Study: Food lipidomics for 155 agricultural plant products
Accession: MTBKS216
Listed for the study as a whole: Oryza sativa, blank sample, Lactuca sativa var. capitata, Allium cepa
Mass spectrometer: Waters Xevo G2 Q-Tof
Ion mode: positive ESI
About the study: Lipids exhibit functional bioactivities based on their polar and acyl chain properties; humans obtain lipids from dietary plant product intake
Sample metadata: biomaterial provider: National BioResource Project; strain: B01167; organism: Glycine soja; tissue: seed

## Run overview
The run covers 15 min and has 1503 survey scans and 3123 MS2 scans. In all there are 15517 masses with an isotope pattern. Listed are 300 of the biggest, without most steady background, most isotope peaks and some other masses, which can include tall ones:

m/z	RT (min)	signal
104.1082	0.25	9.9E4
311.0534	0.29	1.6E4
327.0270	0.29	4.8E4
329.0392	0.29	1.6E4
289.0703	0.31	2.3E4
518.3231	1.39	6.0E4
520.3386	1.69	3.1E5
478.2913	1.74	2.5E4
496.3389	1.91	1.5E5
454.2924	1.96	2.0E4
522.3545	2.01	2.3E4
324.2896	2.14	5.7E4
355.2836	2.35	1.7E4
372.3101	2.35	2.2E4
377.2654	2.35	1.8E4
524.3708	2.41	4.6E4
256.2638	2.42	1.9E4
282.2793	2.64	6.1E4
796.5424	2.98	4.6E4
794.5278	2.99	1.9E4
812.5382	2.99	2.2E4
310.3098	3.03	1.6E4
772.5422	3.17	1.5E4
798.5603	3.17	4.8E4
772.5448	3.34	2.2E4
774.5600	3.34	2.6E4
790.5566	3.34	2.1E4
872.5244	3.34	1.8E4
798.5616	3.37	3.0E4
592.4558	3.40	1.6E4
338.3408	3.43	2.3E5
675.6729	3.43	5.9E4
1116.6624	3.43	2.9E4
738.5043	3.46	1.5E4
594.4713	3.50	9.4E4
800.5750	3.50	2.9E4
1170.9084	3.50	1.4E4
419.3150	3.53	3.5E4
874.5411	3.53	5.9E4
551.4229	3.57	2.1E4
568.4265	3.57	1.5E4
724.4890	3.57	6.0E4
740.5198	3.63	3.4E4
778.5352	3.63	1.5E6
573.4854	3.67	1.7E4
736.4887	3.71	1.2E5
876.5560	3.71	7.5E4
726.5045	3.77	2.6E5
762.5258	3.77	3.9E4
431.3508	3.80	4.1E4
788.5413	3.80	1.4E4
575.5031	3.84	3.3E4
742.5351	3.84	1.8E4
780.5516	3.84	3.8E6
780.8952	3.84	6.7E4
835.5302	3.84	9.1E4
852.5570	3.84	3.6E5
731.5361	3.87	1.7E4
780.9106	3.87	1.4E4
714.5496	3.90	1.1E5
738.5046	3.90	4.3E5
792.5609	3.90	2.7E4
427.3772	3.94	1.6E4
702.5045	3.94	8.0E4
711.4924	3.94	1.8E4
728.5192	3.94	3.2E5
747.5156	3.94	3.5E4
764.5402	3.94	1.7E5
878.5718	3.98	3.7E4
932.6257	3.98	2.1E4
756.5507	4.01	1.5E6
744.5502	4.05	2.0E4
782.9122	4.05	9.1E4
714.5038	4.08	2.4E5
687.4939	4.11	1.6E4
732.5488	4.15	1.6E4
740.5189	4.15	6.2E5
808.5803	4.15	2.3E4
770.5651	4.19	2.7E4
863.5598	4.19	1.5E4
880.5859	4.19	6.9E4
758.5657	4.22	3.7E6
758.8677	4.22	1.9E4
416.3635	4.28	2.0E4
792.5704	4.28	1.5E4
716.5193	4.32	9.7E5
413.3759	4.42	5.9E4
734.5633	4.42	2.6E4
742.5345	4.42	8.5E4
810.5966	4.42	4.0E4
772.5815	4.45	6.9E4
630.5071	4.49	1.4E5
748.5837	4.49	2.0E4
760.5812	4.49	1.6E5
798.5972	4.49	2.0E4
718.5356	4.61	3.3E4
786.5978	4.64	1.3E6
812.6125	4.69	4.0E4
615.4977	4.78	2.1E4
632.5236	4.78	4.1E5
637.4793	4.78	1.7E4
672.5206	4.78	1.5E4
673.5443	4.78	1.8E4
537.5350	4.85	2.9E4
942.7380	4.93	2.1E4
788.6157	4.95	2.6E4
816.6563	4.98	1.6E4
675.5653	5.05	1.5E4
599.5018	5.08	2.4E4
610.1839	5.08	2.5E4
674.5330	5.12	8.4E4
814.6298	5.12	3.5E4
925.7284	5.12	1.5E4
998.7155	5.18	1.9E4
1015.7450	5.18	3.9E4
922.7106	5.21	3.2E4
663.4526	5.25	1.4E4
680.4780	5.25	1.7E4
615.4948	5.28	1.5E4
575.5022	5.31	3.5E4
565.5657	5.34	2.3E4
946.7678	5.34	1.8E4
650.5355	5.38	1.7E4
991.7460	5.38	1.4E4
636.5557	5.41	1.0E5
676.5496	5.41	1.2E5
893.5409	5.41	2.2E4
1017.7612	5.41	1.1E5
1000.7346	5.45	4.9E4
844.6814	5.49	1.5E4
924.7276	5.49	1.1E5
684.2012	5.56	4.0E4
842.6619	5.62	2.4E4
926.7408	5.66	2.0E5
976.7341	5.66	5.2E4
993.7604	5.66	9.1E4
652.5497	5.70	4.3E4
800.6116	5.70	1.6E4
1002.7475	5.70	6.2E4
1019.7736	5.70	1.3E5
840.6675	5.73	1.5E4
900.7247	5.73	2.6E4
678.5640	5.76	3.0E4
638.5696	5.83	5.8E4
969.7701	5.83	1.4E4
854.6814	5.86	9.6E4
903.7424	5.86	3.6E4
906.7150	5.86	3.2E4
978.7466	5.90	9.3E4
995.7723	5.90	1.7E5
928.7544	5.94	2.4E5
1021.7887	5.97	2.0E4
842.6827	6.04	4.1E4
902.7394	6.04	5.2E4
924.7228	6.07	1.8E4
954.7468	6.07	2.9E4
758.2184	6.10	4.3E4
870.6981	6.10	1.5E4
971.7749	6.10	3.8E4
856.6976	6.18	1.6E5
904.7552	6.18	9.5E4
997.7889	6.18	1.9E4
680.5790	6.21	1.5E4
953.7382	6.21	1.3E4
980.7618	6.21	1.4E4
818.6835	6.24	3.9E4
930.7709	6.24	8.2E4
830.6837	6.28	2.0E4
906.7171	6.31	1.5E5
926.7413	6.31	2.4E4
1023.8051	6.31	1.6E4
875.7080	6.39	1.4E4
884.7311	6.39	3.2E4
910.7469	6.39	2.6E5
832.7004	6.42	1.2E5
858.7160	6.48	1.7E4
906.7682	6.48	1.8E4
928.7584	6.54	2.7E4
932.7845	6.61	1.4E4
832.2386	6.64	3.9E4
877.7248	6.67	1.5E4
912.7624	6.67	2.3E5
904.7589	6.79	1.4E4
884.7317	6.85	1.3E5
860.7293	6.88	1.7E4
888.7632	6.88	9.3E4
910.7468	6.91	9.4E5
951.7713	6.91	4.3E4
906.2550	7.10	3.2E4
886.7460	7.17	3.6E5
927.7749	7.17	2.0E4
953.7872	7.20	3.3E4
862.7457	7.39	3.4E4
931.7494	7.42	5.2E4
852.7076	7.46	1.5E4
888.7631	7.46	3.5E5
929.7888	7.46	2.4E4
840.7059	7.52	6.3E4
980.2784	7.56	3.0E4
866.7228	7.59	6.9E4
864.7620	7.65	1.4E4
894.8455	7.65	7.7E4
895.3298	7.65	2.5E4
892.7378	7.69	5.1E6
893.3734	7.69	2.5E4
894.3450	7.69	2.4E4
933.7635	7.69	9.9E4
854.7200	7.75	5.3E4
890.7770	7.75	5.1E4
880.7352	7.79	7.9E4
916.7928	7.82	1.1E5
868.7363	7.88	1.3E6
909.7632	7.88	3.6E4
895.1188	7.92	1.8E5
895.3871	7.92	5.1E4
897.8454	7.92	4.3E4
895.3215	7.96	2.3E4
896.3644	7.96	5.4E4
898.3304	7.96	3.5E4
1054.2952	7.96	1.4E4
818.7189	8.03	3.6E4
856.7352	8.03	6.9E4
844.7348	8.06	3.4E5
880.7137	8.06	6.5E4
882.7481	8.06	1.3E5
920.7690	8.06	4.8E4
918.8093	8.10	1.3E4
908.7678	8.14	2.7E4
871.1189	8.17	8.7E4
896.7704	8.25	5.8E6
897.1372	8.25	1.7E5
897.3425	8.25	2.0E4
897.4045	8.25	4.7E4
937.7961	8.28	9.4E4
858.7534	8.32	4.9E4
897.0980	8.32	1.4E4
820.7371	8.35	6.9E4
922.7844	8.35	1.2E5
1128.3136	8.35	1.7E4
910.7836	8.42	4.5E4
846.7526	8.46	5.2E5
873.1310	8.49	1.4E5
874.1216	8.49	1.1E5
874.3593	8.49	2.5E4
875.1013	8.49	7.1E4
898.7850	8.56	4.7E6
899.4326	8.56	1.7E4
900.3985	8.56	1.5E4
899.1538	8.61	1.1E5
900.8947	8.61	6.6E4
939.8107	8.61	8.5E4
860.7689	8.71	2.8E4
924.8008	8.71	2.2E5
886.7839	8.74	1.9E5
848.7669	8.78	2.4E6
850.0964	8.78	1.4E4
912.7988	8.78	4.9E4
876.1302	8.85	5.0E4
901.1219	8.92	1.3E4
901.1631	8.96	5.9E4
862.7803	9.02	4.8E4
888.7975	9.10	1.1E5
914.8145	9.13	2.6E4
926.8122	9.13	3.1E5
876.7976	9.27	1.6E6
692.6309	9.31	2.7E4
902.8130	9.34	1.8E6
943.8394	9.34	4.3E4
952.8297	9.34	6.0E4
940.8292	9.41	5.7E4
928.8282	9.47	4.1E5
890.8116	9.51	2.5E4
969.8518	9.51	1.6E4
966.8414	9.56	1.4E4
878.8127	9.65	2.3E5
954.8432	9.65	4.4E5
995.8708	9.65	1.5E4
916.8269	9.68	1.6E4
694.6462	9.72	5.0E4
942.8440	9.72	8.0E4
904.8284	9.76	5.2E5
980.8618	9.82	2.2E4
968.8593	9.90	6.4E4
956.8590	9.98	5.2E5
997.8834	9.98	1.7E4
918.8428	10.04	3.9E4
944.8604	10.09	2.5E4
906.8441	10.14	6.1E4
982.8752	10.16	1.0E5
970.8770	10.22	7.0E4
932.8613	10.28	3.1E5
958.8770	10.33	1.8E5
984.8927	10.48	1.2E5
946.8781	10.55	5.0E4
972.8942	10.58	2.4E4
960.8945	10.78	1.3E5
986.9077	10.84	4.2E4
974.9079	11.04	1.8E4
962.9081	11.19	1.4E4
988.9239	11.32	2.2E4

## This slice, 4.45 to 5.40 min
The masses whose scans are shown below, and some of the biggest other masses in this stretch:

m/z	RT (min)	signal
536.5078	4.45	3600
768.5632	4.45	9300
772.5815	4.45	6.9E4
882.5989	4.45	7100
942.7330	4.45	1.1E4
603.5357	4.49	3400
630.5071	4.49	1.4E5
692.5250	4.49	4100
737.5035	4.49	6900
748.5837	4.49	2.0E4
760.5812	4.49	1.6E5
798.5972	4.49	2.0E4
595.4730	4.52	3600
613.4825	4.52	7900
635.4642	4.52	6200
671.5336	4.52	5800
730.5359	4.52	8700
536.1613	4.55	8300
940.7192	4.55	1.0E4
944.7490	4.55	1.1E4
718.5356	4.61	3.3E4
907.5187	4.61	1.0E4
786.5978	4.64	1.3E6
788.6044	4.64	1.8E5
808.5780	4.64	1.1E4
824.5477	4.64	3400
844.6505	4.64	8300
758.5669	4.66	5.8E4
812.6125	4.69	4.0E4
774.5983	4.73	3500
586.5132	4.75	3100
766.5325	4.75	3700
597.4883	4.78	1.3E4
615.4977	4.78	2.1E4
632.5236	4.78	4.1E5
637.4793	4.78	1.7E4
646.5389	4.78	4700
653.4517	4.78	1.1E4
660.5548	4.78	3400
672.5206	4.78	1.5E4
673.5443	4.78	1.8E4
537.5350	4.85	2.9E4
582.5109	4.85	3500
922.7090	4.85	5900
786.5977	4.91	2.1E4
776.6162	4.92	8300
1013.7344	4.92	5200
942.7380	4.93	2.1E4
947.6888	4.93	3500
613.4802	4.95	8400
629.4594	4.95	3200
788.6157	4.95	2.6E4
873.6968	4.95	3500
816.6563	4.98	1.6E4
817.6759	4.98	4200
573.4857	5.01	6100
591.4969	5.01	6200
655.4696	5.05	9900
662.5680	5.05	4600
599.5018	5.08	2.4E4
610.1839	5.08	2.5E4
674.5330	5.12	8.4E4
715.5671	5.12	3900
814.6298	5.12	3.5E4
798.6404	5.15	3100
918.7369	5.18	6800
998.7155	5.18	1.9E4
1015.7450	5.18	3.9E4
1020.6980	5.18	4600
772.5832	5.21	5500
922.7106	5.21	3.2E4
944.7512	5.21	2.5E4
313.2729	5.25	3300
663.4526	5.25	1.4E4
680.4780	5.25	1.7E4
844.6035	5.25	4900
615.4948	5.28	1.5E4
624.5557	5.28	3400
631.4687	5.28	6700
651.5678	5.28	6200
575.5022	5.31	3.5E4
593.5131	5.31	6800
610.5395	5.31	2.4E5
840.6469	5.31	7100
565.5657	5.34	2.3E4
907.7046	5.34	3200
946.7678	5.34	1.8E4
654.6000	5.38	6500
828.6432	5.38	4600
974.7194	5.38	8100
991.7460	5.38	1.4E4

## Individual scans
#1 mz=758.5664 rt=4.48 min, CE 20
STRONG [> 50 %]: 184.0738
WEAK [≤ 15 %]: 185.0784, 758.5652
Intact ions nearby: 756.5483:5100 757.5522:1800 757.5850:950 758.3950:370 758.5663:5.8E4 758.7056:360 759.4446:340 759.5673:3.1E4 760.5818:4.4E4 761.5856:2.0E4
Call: Tentatively the lipid PC 34:2 (C42H80NO8P, [M+H]+).
Peak formulas, by exact mass: 184.0738 C5H15NO4P+ | 758.5652 C42H81NO8P+ precursor

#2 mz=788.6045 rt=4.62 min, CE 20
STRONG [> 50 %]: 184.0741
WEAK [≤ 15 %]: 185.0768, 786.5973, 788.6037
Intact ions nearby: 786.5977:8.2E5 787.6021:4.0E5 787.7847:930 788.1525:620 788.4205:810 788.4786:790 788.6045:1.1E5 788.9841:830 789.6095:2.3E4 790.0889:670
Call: The ion is C44H85NO8P+. Likely class: Glycerophospholipids. What was isolated is the M+2 isotope of that ion.

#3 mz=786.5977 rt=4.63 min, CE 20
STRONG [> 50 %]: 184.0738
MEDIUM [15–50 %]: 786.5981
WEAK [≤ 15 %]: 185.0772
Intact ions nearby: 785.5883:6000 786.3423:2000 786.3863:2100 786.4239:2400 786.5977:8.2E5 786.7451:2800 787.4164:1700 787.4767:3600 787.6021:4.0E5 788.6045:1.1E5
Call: Tentative composition C44H85NO8P+. Likely class: Glycerophospholipids.
Peak formulas, by exact mass: 184.0738 C5H15NO4P+ | 786.5981 C44H85NO8P+ precursor

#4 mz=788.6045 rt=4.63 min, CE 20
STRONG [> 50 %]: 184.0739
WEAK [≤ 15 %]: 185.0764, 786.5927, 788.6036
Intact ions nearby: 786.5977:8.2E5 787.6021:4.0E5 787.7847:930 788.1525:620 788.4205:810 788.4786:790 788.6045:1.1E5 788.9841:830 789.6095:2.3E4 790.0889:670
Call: The ion is C44H85NO8P+. What was isolated is the M+2 isotope of that ion.

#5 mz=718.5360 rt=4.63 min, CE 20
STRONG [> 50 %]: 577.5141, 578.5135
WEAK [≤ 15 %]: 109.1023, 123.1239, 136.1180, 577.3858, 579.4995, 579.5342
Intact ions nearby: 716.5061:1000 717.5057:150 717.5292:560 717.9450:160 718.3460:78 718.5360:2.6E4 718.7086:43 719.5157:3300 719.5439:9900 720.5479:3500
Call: Ion C39H77NO8P+, likely [M+H]+ of C39H76NO8P; structure open. Likely class: Glycerophospholipids. This scan alone may not settle the call.
Peak formulas, by exact mass: 109.1023 C8H13+ | 579.4995 C36H67O5+

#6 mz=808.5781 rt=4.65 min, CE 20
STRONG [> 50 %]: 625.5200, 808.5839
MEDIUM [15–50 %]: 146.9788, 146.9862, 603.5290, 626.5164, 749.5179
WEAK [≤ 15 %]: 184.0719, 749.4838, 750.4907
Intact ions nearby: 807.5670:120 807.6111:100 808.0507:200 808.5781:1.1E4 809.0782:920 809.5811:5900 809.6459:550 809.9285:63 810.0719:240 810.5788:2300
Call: Comes out with scan 3, and together they fit one molecule, C44H84NO8P, as [M+H]+ there and [M+Na]+ here. So this ion is probably C44H84NNaO8P+.
Peak formulas, by exact mass: 146.9862 C4H4O4P+ | 749.5179 C41H75NaO8P+ loss of C3H9N | 808.5839 C44H84NNaO8P+ precursor

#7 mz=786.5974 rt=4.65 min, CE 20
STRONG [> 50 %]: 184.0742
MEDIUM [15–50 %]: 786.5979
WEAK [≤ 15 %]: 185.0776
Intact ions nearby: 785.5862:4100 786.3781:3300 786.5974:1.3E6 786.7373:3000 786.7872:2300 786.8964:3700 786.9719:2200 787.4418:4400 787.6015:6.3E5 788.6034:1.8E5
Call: Tentative composition C44H85NO8P+. Likely class: Glycerophospholipids.
Peak formulas, by exact mass: 184.0742 C5H15NO4P+ | 786.5979 C44H85NO8P+ precursor

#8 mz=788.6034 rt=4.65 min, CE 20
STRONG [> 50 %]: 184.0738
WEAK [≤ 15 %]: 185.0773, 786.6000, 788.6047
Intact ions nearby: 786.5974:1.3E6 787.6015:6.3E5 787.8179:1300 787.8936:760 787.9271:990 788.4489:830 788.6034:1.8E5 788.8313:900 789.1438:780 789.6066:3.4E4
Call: The ion is C44H85NO8P+. Likely class: Glycerophospholipids. What was isolated is the M+2 isotope of that ion.

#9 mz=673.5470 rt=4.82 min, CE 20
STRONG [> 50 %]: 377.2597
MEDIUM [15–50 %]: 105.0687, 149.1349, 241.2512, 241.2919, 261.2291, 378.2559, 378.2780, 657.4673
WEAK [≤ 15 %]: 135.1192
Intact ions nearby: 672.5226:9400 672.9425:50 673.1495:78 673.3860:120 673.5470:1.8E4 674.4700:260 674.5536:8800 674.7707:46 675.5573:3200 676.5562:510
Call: The ion is C41H73N2O5+. This ion alone may not settle the call.
Peak formulas, by exact mass: 241.2919 C17H37+

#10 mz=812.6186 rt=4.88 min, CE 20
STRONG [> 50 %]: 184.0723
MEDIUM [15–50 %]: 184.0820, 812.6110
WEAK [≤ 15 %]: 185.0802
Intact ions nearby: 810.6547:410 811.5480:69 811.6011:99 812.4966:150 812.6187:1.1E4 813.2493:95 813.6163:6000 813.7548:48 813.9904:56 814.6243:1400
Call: Lipid: PC 38:3 (C46H86NO8P, [M+H]+).

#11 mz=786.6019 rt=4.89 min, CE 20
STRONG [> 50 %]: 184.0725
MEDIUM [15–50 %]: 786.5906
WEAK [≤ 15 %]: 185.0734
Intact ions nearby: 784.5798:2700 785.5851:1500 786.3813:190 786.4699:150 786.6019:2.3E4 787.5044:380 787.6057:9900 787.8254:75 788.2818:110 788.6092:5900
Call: The ion is C44H85NO8P+. Likely class: Glycerophospholipids.

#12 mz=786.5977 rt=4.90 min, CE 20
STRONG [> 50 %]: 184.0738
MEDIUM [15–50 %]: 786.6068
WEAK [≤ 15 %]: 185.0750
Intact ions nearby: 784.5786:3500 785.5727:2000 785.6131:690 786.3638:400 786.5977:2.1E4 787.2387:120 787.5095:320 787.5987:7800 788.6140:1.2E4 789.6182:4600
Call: The ion is C44H85NO8P+. Likely class: Glycerophospholipids.
Peak formulas, by exact mass: 184.0738 C5H15NO4P+ | 786.6068 C44H85NO8P+ precursor

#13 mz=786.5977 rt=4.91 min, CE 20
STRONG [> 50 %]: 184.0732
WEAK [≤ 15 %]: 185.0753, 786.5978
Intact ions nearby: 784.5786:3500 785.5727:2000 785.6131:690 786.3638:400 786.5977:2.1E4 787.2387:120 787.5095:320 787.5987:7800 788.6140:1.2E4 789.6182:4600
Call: The ion is C44H85NO8P+.
Peak formulas, by exact mass: 184.0732 C5H15NO4P+ | 786.5978 C44H85NO8P+ precursor

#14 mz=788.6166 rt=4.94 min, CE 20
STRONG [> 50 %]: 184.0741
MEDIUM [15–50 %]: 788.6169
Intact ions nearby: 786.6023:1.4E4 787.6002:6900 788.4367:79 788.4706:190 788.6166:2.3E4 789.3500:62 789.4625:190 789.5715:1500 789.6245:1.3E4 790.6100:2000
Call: [M+H]+ of PC 36:1, C44H86NO8P (rule-based lipid annotation). Only the total of carbons and double bonds is known.
Peak formulas, by exact mass: 184.0741 C5H15NO4P+ | 788.6169 C44H87NO8P+ precursor

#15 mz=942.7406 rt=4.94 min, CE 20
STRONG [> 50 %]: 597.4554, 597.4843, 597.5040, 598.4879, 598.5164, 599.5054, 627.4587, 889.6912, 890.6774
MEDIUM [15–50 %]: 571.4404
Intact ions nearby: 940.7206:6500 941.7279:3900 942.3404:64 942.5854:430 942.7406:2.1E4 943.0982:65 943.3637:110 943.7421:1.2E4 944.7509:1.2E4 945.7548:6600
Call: The ion is C57H100NO9+. Likely class: Glycerolipids. This scan alone may not settle the call.
Peak formulas, by exact mass: 571.4404 C36H59O5+ | 597.4554 C38H61O5+ | 598.4879 C38H64NO4+ | 599.5054 C39H67O4+ | 889.6912 C57H93O7+ loss of 2 H2O + NH3

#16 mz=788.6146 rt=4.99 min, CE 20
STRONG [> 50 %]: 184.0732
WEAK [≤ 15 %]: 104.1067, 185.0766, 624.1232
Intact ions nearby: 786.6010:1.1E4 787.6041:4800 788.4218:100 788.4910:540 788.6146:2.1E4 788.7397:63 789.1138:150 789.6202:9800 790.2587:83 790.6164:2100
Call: Lipid: PC 36:1 (C44H86NO8P, [M+H]+).
Peak formulas, by exact mass: 184.0732 C5H15NO4P+

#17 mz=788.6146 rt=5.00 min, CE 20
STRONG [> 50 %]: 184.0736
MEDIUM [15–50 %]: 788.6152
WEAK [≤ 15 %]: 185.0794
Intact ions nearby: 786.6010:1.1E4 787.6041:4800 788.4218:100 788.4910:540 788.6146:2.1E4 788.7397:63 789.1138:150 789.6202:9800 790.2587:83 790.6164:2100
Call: PC 36:1, C44H86NO8P, [M+H]+; phosphatidylcholine by its class-specific fragments. Only the total of carbons and double bonds is known.
Peak formulas, by exact mass: 184.0736 C5H15NO4P+ | 788.6152 C44H87NO8P+ precursor

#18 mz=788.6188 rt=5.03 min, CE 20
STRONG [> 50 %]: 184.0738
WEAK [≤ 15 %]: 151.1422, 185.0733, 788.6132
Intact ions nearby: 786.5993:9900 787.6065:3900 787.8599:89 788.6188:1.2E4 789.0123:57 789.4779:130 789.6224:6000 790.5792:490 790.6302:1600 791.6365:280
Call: Ion C44H87NO8P+, likely [M+H]+ of C44H86NO8P; structure open. Likely class: Glycerophospholipids.
Peak formulas, by exact mass: 184.0738 C5H15NO4P+ | 788.6132 C44H87NO8P+ precursor

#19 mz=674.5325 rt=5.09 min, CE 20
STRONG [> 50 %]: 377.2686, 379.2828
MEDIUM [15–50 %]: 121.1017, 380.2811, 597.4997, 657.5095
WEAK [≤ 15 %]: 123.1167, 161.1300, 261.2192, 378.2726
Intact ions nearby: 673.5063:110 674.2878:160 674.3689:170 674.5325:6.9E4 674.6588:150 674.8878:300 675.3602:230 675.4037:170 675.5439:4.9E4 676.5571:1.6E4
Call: The ion is C41H72NO6+. Likely class: Glycerolipids.
Peak formulas, by exact mass: 121.1017 C9H13+ | 123.1167 C9H15+ | 377.2686 C23H37O4+ | 379.2828 C23H39O4+ | 380.2811 C22H38NO4+ | 657.5095 C41H69O6+ loss of NH3

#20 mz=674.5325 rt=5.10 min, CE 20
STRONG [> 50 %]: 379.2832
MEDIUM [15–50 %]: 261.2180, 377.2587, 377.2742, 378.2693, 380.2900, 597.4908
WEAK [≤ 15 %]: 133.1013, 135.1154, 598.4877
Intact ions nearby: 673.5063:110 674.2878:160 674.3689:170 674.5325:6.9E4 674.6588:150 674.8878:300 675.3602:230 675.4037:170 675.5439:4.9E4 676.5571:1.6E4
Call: The ion is C41H72NO6+.
Peak formulas, by exact mass: 133.1013 C10H13+ | 379.2832 C23H39O4+ | 597.4908 C39H65O4+ loss of C2H7NO2 | 598.4877 C38H64NO4+ loss of C3H8O2

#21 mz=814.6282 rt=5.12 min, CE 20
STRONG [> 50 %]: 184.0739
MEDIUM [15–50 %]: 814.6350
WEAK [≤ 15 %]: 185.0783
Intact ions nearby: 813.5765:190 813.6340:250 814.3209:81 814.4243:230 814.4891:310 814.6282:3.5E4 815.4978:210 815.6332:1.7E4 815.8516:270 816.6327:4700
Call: Lipid PC 38:2 (C46H88NO8P, [M+H]+); chains and positions are not fixed.
Peak formulas, by exact mass: 184.0739 C5H15NO4P+ | 814.6350 C46H89NO8P+ precursor

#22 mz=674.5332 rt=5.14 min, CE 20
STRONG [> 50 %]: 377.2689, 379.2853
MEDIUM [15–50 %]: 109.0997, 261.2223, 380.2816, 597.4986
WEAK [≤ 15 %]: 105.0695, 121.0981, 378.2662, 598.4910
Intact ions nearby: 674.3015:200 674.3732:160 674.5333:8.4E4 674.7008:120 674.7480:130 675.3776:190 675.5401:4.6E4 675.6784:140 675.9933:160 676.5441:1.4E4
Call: The ion is C41H72NO6+.
Peak formulas, by exact mass: 105.0695 C8H9+ | 261.2223 C18H29O+ | 377.2689 C23H37O4+ | 378.2662 C22H36NO4+ | 379.2853 C23H39O4+ | 380.2816 C22H38NO4+ | 598.4910 C38H64NO4+ loss of C3H8O2

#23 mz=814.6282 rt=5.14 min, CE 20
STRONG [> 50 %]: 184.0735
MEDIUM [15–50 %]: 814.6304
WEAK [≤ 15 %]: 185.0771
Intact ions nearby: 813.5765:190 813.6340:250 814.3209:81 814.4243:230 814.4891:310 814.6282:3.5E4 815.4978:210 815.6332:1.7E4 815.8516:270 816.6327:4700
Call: Ion C46H89NO8P+, likely [M+H]+ of C46H88NO8P; structure open. Likely class: Glycerophospholipids.
Peak formulas, by exact mass: 184.0735 C5H15NO4P+ | 814.6304 C46H89NO8P+ precursor

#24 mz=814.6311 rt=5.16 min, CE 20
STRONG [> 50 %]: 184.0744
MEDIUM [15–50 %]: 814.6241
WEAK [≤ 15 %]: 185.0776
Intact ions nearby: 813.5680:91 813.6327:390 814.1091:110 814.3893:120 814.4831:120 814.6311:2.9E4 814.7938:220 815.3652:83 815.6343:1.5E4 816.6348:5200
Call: Lipid: PC 38:2 (C46H88NO8P, [M+H]+).
Peak formulas, by exact mass: 184.0744 C5H15NO4P+

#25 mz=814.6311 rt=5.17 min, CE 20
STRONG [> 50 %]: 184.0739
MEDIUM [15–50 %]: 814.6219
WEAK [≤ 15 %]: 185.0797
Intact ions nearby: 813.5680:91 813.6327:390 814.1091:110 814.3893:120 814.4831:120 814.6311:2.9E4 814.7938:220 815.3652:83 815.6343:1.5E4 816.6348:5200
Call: Ion C46H89NO8P+, likely [M+H]+ of C46H88NO8P; structure open. Likely class: Glycerophospholipids.
Peak formulas, by exact mass: 184.0739 C5H15NO4P+

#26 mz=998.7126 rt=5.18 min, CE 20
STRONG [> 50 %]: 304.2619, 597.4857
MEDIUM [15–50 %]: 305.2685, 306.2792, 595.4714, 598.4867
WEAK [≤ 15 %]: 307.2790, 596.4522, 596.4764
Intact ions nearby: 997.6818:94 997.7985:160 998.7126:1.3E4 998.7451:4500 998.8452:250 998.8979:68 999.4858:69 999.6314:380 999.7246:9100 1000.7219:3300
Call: Ion C59H101NO9P+, likely [M+H]+ of C59H100NO9P; structure open. Likely class: Glycerophospholipids.
Peak formulas, by exact mass: 305.2685 C17H37O4+ | 306.2792 C20H36NO+
Possible structures for C59H100NO9P [M+H]+ (probability): CCC=CCC=CCC=CCCCCCCCC(=O)NCCOP(=O)(O)OCC(COC(=O)CCCCCCCC=CCC=CCCCCC)OC(=O)CCCCCCCC=CCC=CCC=CCC, p=10% | none of these, p=90%

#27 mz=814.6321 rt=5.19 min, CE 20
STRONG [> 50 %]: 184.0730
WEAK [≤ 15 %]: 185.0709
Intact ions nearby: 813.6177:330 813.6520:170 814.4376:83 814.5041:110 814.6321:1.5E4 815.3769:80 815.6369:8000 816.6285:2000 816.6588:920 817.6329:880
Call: Fragments are those of a phosphatidylcholine. Mass fits PC 38:2, C46H88NO8P, as [M+H]+. Only the total of carbons and double bonds is known.
Peak formulas, by exact mass: 184.0730 C5H15NO4P+

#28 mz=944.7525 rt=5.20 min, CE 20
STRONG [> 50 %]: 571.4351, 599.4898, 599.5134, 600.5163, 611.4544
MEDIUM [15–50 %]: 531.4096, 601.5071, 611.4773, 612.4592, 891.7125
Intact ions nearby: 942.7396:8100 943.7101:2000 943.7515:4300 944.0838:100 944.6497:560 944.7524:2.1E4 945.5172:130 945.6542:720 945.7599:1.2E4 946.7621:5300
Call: The ion is C57H102NO9+. Likely class: Glycerolipids. This scan alone may not settle the call.
Peak formulas, by exact mass: 531.4096 C33H55O5+ | 571.4351 C36H59O5+ | 599.4898 C35H67O7+ | 601.5071 C35H69O7+ | 611.4544 C35H63O8+ | 891.7125 C57H95O7+ loss of 2 H2O + NH3

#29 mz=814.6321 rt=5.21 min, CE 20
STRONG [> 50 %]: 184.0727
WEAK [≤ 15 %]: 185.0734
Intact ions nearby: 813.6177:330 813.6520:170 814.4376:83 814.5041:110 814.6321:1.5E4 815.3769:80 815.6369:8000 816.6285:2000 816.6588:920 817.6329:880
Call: Fragments are those of a phosphatidylcholine. Mass fits PC 38:2, C46H88NO8P, as [M+H]+. Only the total of carbons and double bonds is known.
Peak formulas, by exact mass: 184.0727 C5H15NO4P+

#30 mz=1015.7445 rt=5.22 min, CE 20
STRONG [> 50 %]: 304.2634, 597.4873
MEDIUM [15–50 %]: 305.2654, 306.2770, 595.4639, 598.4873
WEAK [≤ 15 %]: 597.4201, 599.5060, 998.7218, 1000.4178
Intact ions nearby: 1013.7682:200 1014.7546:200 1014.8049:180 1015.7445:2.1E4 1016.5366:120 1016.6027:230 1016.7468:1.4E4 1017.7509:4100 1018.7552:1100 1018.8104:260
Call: Comes out with scan 26, and the two masses fit one molecule, C59H100NO9P, as [M+H]+ there and [M+NH4]+ here. [M+NH4]+ of C59H100NO9P; a weak lead is CCC=CCC=CCC=CCC=CCCCCCCC(=O)OC(COC(=O)CCCCCCCC=CCCCCCC)COP(=O)(O)OCCNC(=O)CCCCCCCC=CCC=CCC=CCC or something close to it. Likely class: Glycerophospholipids.
Peak formulas, by exact mass: 304.2634 C20H34NO+

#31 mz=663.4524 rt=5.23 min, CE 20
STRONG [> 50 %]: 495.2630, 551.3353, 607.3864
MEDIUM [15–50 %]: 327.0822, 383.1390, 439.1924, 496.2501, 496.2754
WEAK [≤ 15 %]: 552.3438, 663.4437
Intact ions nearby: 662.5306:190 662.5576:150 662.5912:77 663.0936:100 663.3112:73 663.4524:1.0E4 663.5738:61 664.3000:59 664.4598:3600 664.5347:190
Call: The ion is C42H64O4P+. This scan alone may not settle the call.

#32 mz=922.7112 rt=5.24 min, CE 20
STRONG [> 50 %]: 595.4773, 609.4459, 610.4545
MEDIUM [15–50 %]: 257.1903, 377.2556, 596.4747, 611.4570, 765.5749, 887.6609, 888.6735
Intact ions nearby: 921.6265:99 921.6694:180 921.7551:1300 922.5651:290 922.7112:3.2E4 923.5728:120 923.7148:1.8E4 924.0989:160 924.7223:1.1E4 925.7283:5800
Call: No confident match or formula.

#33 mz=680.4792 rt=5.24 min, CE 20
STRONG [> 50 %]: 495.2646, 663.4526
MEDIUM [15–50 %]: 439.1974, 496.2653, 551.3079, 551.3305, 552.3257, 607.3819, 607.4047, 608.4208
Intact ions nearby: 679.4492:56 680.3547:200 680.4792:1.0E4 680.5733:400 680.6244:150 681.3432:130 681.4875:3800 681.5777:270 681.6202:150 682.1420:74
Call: Tentative composition C42H67NO4P+.
Peak formulas, by exact mass: 495.2646 C30H40O4P+ | 551.3305 C34H48O4P+ | 552.3257 C33H47NO4P+ | 608.4208 C38H59NO3P+ loss of C4H8O | 663.4526 C42H64O4P+ loss of NH3

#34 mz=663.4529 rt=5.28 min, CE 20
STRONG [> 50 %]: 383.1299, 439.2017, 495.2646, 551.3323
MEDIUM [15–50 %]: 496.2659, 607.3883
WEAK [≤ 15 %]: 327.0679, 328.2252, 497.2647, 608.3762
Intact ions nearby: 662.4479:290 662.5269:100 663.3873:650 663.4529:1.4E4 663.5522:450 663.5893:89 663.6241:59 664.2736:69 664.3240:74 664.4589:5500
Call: Appears at about the same time as scan 33, which has this ion among its fragments, so it may be a piece broken off in the ion source. From this scan alone: The ion is C42H64O4P+. Likely class: Organic phosphoric acids and derivatives.
Peak formulas, by exact mass: 439.2017 C26H32O4P+ | 495.2646 C30H40O4P+ | 551.3323 C34H48O4P+
Possible structures for C42H63O4P [M+H]+ (probability): Tris(2,4-di-tert-butylphenyl)phosphate, CC(C)(C)c1ccc(OP(=O)(Oc2ccc(C(C)(C)C)cc2C(C)(C)C)Oc2ccc(C(C)(C)C)cc2C(C)(C)C)c(C(C)(C)C)c1, p=45% | tris(2,6-ditert-butylphenyl) phosphate, CC(C)(C)c1cccc(C(C)(C)C)c1OP(=O)(Oc1c(C(C)(C)C)cccc1C(C)(C)C)Oc1c(C(C)(C)C)cccc1C(C)(C)C, p=6% | tris(2,5-ditert-butylphenyl) phosphate, CC(C)(C)c1ccc(C(C)(C)C)c(OP(=O)(Oc2cc(C(C)(C)C)ccc2C(C)(C)C)Oc2cc(C(C)(C)C)ccc2C(C)(C)C)c1, p=5% | tris(2,3-ditert-butylphenyl) phosphate, CC(C)(C)c1cccc(OP(=O)(Oc2cccc(C(C)(C)C)c2C(C)(C)C)Oc2cccc(C(C)(C)C)c2C(C)(C)C)c1C(C)(C)C, p=3% | none of these, p=41%

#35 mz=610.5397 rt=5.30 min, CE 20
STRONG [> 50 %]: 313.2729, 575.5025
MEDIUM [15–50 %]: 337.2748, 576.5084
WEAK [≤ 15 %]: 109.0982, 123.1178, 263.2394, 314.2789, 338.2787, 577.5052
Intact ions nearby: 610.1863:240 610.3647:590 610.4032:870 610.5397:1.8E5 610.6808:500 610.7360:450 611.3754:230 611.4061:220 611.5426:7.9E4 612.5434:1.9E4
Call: Level 3: DG 16:0_18:2 | C37H68O5 | [M+NH4]+.
Peak formulas, by exact mass: 123.1178 C9H15+ | 263.2394 C18H31O+ | 313.2729 C19H37O3+ | 337.2748 C21H37O3+ | 575.5025 C37H67O4+ loss of H2O + NH3

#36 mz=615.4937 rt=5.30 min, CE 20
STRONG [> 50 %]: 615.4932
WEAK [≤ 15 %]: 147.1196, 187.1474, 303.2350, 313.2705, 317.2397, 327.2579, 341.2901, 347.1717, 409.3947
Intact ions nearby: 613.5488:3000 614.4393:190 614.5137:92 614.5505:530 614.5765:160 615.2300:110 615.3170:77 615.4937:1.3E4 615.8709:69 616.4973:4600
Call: Comes out with scan 35, and the two masses fit one molecule, C37H68O5, as [M+NH4]+ there and [M+Na]+ here. So this ion is probably C37H68NaO5+.

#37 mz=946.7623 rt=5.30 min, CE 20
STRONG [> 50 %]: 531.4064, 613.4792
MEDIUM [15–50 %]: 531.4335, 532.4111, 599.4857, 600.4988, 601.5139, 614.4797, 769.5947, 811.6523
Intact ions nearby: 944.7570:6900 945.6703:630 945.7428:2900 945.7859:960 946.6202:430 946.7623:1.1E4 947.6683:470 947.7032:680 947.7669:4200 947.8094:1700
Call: Tentative composition C57H104NO9+. This scan alone may not settle the call.
Peak formulas, by exact mass: 531.4064 C33H55O5+ | 599.4857 C35H67O7+ | 600.4988 C38H66NO4+

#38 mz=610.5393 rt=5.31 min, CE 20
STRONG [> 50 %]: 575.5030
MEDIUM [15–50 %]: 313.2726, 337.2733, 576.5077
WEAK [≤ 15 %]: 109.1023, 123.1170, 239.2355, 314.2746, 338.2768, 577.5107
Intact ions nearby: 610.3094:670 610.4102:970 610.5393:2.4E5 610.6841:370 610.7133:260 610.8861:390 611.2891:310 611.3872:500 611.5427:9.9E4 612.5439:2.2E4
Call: [M+NH4]+ of DG 16:0_18:2, C37H68O5 (rule-based lipid annotation). Double-bond positions are not determined.
Peak formulas, by exact mass: 109.1023 C8H13+ | 123.1170 C9H15+ | 313.2726 C19H37O3+ | 337.2733 C21H37O3+ | 575.5030 C37H67O4+ loss of H2O + NH3

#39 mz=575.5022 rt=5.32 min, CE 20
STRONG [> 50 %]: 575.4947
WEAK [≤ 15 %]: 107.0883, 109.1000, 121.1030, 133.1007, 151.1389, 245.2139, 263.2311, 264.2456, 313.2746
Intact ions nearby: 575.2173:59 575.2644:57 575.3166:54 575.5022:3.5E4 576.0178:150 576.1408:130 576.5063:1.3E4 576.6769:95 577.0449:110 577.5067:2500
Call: Elutes with scan 35, and the two masses fit one molecule, C37H68O5, as [M+NH4]+ there and [M+H-H2O]+ here. Without that clue: By mass alone: 121.1030 C9H13+.

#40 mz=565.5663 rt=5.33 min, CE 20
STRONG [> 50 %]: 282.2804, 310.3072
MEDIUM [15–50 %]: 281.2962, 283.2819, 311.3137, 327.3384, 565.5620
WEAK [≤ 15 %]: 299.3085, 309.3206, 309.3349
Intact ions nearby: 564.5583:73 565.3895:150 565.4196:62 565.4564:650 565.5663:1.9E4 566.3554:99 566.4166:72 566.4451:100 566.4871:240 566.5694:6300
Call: [M+H]+ of C36H72N2O2; a weak lead is N-[2-(hexadecanoylamino)ethyl]octadecanamide, CCCCCCCCCCCCCCCCCC(=O)NCCNC(=O)CCCCCCCCCCCCCCC or something close to it. This scan alone may not settle the call.
Peak formulas, by exact mass: 281.2962 C18H37N2+ | 282.2804 C18H36NO+ | 299.3085 C18H39N2O+ | 327.3384 C20H43N2O+

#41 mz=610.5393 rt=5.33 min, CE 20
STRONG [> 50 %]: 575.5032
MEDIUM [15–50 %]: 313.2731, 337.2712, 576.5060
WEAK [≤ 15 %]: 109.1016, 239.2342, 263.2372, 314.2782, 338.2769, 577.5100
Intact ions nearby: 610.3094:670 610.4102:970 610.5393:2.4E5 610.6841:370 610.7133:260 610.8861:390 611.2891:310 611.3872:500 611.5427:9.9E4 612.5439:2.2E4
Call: The ion is C37H72NO5+. Likely class: Glycerolipids.
Peak formulas, by exact mass: 109.1016 C8H13+ | 263.2372 C18H31O+ | 313.2731 C19H37O3+ | 575.5032 C37H67O4+ loss of H2O + NH3

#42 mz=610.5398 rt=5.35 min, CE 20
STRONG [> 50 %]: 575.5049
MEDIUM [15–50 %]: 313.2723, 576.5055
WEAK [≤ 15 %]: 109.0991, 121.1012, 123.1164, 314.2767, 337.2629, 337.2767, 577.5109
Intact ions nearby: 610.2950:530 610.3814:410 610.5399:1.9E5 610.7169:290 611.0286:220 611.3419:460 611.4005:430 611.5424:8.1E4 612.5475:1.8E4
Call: The ion is C37H72NO5+. Likely class: Glycerolipids.
Peak formulas, by exact mass: 121.1012 C9H13+ | 123.1164 C9H15+ | 337.2767 C21H37O3+ | 575.5049 C37H67O4+ loss of H2O + NH3

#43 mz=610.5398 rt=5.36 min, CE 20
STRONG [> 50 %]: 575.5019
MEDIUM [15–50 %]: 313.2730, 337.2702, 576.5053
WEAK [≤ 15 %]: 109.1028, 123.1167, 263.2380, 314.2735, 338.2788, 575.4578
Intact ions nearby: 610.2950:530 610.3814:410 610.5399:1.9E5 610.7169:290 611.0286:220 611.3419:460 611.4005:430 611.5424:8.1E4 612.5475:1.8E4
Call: The ion is C37H72NO5+. Likely class: Glycerolipids.
Peak formulas, by exact mass: 109.1028 C8H13+ | 123.1167 C9H15+ | 263.2380 C18H31O+ | 313.2730 C19H37O3+ | 575.5019 C37H67O4+ loss of H2O + NH3

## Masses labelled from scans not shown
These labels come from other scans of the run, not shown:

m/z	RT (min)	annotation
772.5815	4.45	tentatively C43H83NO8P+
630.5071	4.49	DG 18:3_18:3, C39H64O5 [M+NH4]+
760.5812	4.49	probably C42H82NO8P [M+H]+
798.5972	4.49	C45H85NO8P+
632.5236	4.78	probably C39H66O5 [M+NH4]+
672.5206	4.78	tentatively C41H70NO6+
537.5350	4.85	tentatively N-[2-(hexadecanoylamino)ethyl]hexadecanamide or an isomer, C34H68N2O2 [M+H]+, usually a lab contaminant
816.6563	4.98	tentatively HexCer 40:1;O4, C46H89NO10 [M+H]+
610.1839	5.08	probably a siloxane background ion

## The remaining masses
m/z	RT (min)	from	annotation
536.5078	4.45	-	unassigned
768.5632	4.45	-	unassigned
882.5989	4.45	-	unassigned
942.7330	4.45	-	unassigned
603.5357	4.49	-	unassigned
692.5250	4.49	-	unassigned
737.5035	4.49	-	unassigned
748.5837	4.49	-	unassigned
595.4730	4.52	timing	probably [M+H-H2O]+ of the molecule that gives 630.5071 (DG 18:3_18:3)
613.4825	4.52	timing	probably [M+H]+ of the molecule that gives 630.5071 (DG 18:3_18:3)
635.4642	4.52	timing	probably [M+Na]+ of the molecule that gives 630.5071 (DG 18:3_18:3)
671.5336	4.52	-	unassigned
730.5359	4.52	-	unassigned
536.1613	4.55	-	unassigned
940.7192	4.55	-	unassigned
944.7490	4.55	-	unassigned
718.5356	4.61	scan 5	probably C39H76NO8P [M+H]+
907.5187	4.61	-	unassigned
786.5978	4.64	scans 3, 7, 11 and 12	tentatively C44H85NO8P+, which with 808.5780 and 824.5477 fits [M+H]+ of C44H84NO8P
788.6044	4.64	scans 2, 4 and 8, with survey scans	probably an isotope peak of 786.5978
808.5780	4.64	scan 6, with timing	probably [M+Na]+ of the molecule that gives 786.5978 (tentatively C44H84NO8P)
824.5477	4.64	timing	probably [M+K]+ of the molecule that gives 786.5978 (tentatively C44H84NO8P)
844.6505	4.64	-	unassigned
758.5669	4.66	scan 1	tentatively PC 34:2, C42H80NO8P [M+H]+
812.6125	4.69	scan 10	PC 38:3, C46H86NO8P [M+H]+
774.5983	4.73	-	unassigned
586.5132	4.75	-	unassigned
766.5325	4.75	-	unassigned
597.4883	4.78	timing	probably [M+H-H2O]+ of the molecule that gives 632.5236 (C39H66O5)
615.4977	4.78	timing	probably [M+H]+ of the molecule that gives 632.5236 (C39H66O5)
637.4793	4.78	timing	probably [M+Na]+ of the molecule that gives 632.5236 (C39H66O5)
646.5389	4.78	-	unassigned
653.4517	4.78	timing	probably [M+K]+ of the molecule that gives 632.5236 (C39H66O5)
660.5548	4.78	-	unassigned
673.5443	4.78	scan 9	probably C41H73N2O5+
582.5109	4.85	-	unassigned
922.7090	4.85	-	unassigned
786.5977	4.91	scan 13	C44H85NO8P+
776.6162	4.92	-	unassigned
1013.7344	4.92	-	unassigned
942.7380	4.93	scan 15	probably C57H100NO9+
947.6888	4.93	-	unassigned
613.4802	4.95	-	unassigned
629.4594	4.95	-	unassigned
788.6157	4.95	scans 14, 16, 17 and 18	PC 36:1, C44H86NO8P [M+H]+
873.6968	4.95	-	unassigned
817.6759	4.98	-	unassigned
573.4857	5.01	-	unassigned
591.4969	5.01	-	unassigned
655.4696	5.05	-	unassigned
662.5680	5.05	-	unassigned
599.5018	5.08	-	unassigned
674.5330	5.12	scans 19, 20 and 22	C41H72NO6+
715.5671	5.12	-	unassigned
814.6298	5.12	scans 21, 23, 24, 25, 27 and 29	PC 38:2, C46H88NO8P [M+H]+
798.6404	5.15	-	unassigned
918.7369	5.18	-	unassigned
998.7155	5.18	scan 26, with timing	probably [M+H]+ of the molecule that gives 1015.7450 (C59H100NO9P)
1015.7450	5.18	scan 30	tentatively CCC=CCC=CCC=CCC=CCCCCCCC(=O)OC(COC(=O)CCCCCCCC=CCCCCCC)COP(=O)(O)OCCNC(=O)CCCCCCCC=CCC=CCC=CCC or an isomer, C59H100NO9P [M+NH4]+
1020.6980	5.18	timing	probably [M+Na]+ of the molecule that gives 1015.7450 (C59H100NO9P)
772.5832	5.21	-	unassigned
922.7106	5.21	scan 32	unassigned
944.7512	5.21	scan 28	probably C57H102NO9+
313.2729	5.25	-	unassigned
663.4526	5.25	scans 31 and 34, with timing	C42H64O4P+, probably an in-source fragment of the molecule that gives 680.4780 (tentatively C42H67NO4P+)
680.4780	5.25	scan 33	tentatively C42H67NO4P+
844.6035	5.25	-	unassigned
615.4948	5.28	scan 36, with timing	probably [M+Na]+ of the molecule that gives 610.5395 (DG 16:0_18:2)
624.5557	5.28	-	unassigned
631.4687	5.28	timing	probably [M+K]+ of the molecule that gives 610.5395 (DG 16:0_18:2)
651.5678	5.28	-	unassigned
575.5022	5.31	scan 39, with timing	probably [M+H-H2O]+ of the molecule that gives 610.5395 (DG 16:0_18:2)
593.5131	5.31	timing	probably [M+H]+ of the molecule that gives 610.5395 (DG 16:0_18:2)
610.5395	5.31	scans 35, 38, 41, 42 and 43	DG 16:0_18:2, C37H68O5 [M+NH4]+
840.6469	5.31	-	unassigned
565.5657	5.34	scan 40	tentatively N-[2-(hexadecanoylamino)ethyl]octadecanamide or an isomer, C36H72N2O2 [M+H]+, usually a lab contaminant
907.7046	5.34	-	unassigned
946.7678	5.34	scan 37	tentatively C57H104NO9+
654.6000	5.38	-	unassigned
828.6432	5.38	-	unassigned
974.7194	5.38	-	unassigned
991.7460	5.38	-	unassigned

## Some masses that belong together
- At 4.49 min, 4 masses probably come from one molecule, DG 18:3_18:3 (C39H64O5): 630.5071 [M+NH4]+, 613.4825 [M+H]+, 635.4642 [M+Na]+ and 595.4730 [M+H-H2O]+.
- At 4.64 min, 3 masses probably come from one molecule, C44H84NO8P: 786.5978 [M+H]+, 808.5780 [M+Na]+ and 824.5477 [M+K]+.
- At 4.78 min, 5 masses probably come from one molecule, C39H66O5: 632.5236 [M+NH4]+, 615.4977 [M+H]+, 637.4793 [M+Na]+, 653.4517 [M+K]+ and 597.4883 [M+H-H2O]+.
- At 5.18 min, 3 masses probably come from one molecule, tentatively CCC=CCC=CCC=CCC=CCCCCCCC(=O)OC(COC(=O)CCCCCCCC=CCCCCCC)COP(=O)(O)OCCNC(=O)CCCCCCCC=CCC=CCC=CCC or an isomer (C59H100NO9P): 1015.7450 [M+NH4]+, 998.7155 [M+H]+ and 1020.6980 [M+Na]+.
- At 5.31 min, 5 masses probably come from one molecule, DG 16:0_18:2 (C37H68O5): 610.5395 [M+NH4]+, 593.5131 [M+H]+, 615.4948 [M+Na]+, 631.4687 [M+K]+ and 575.5022 [M+H-H2O]+.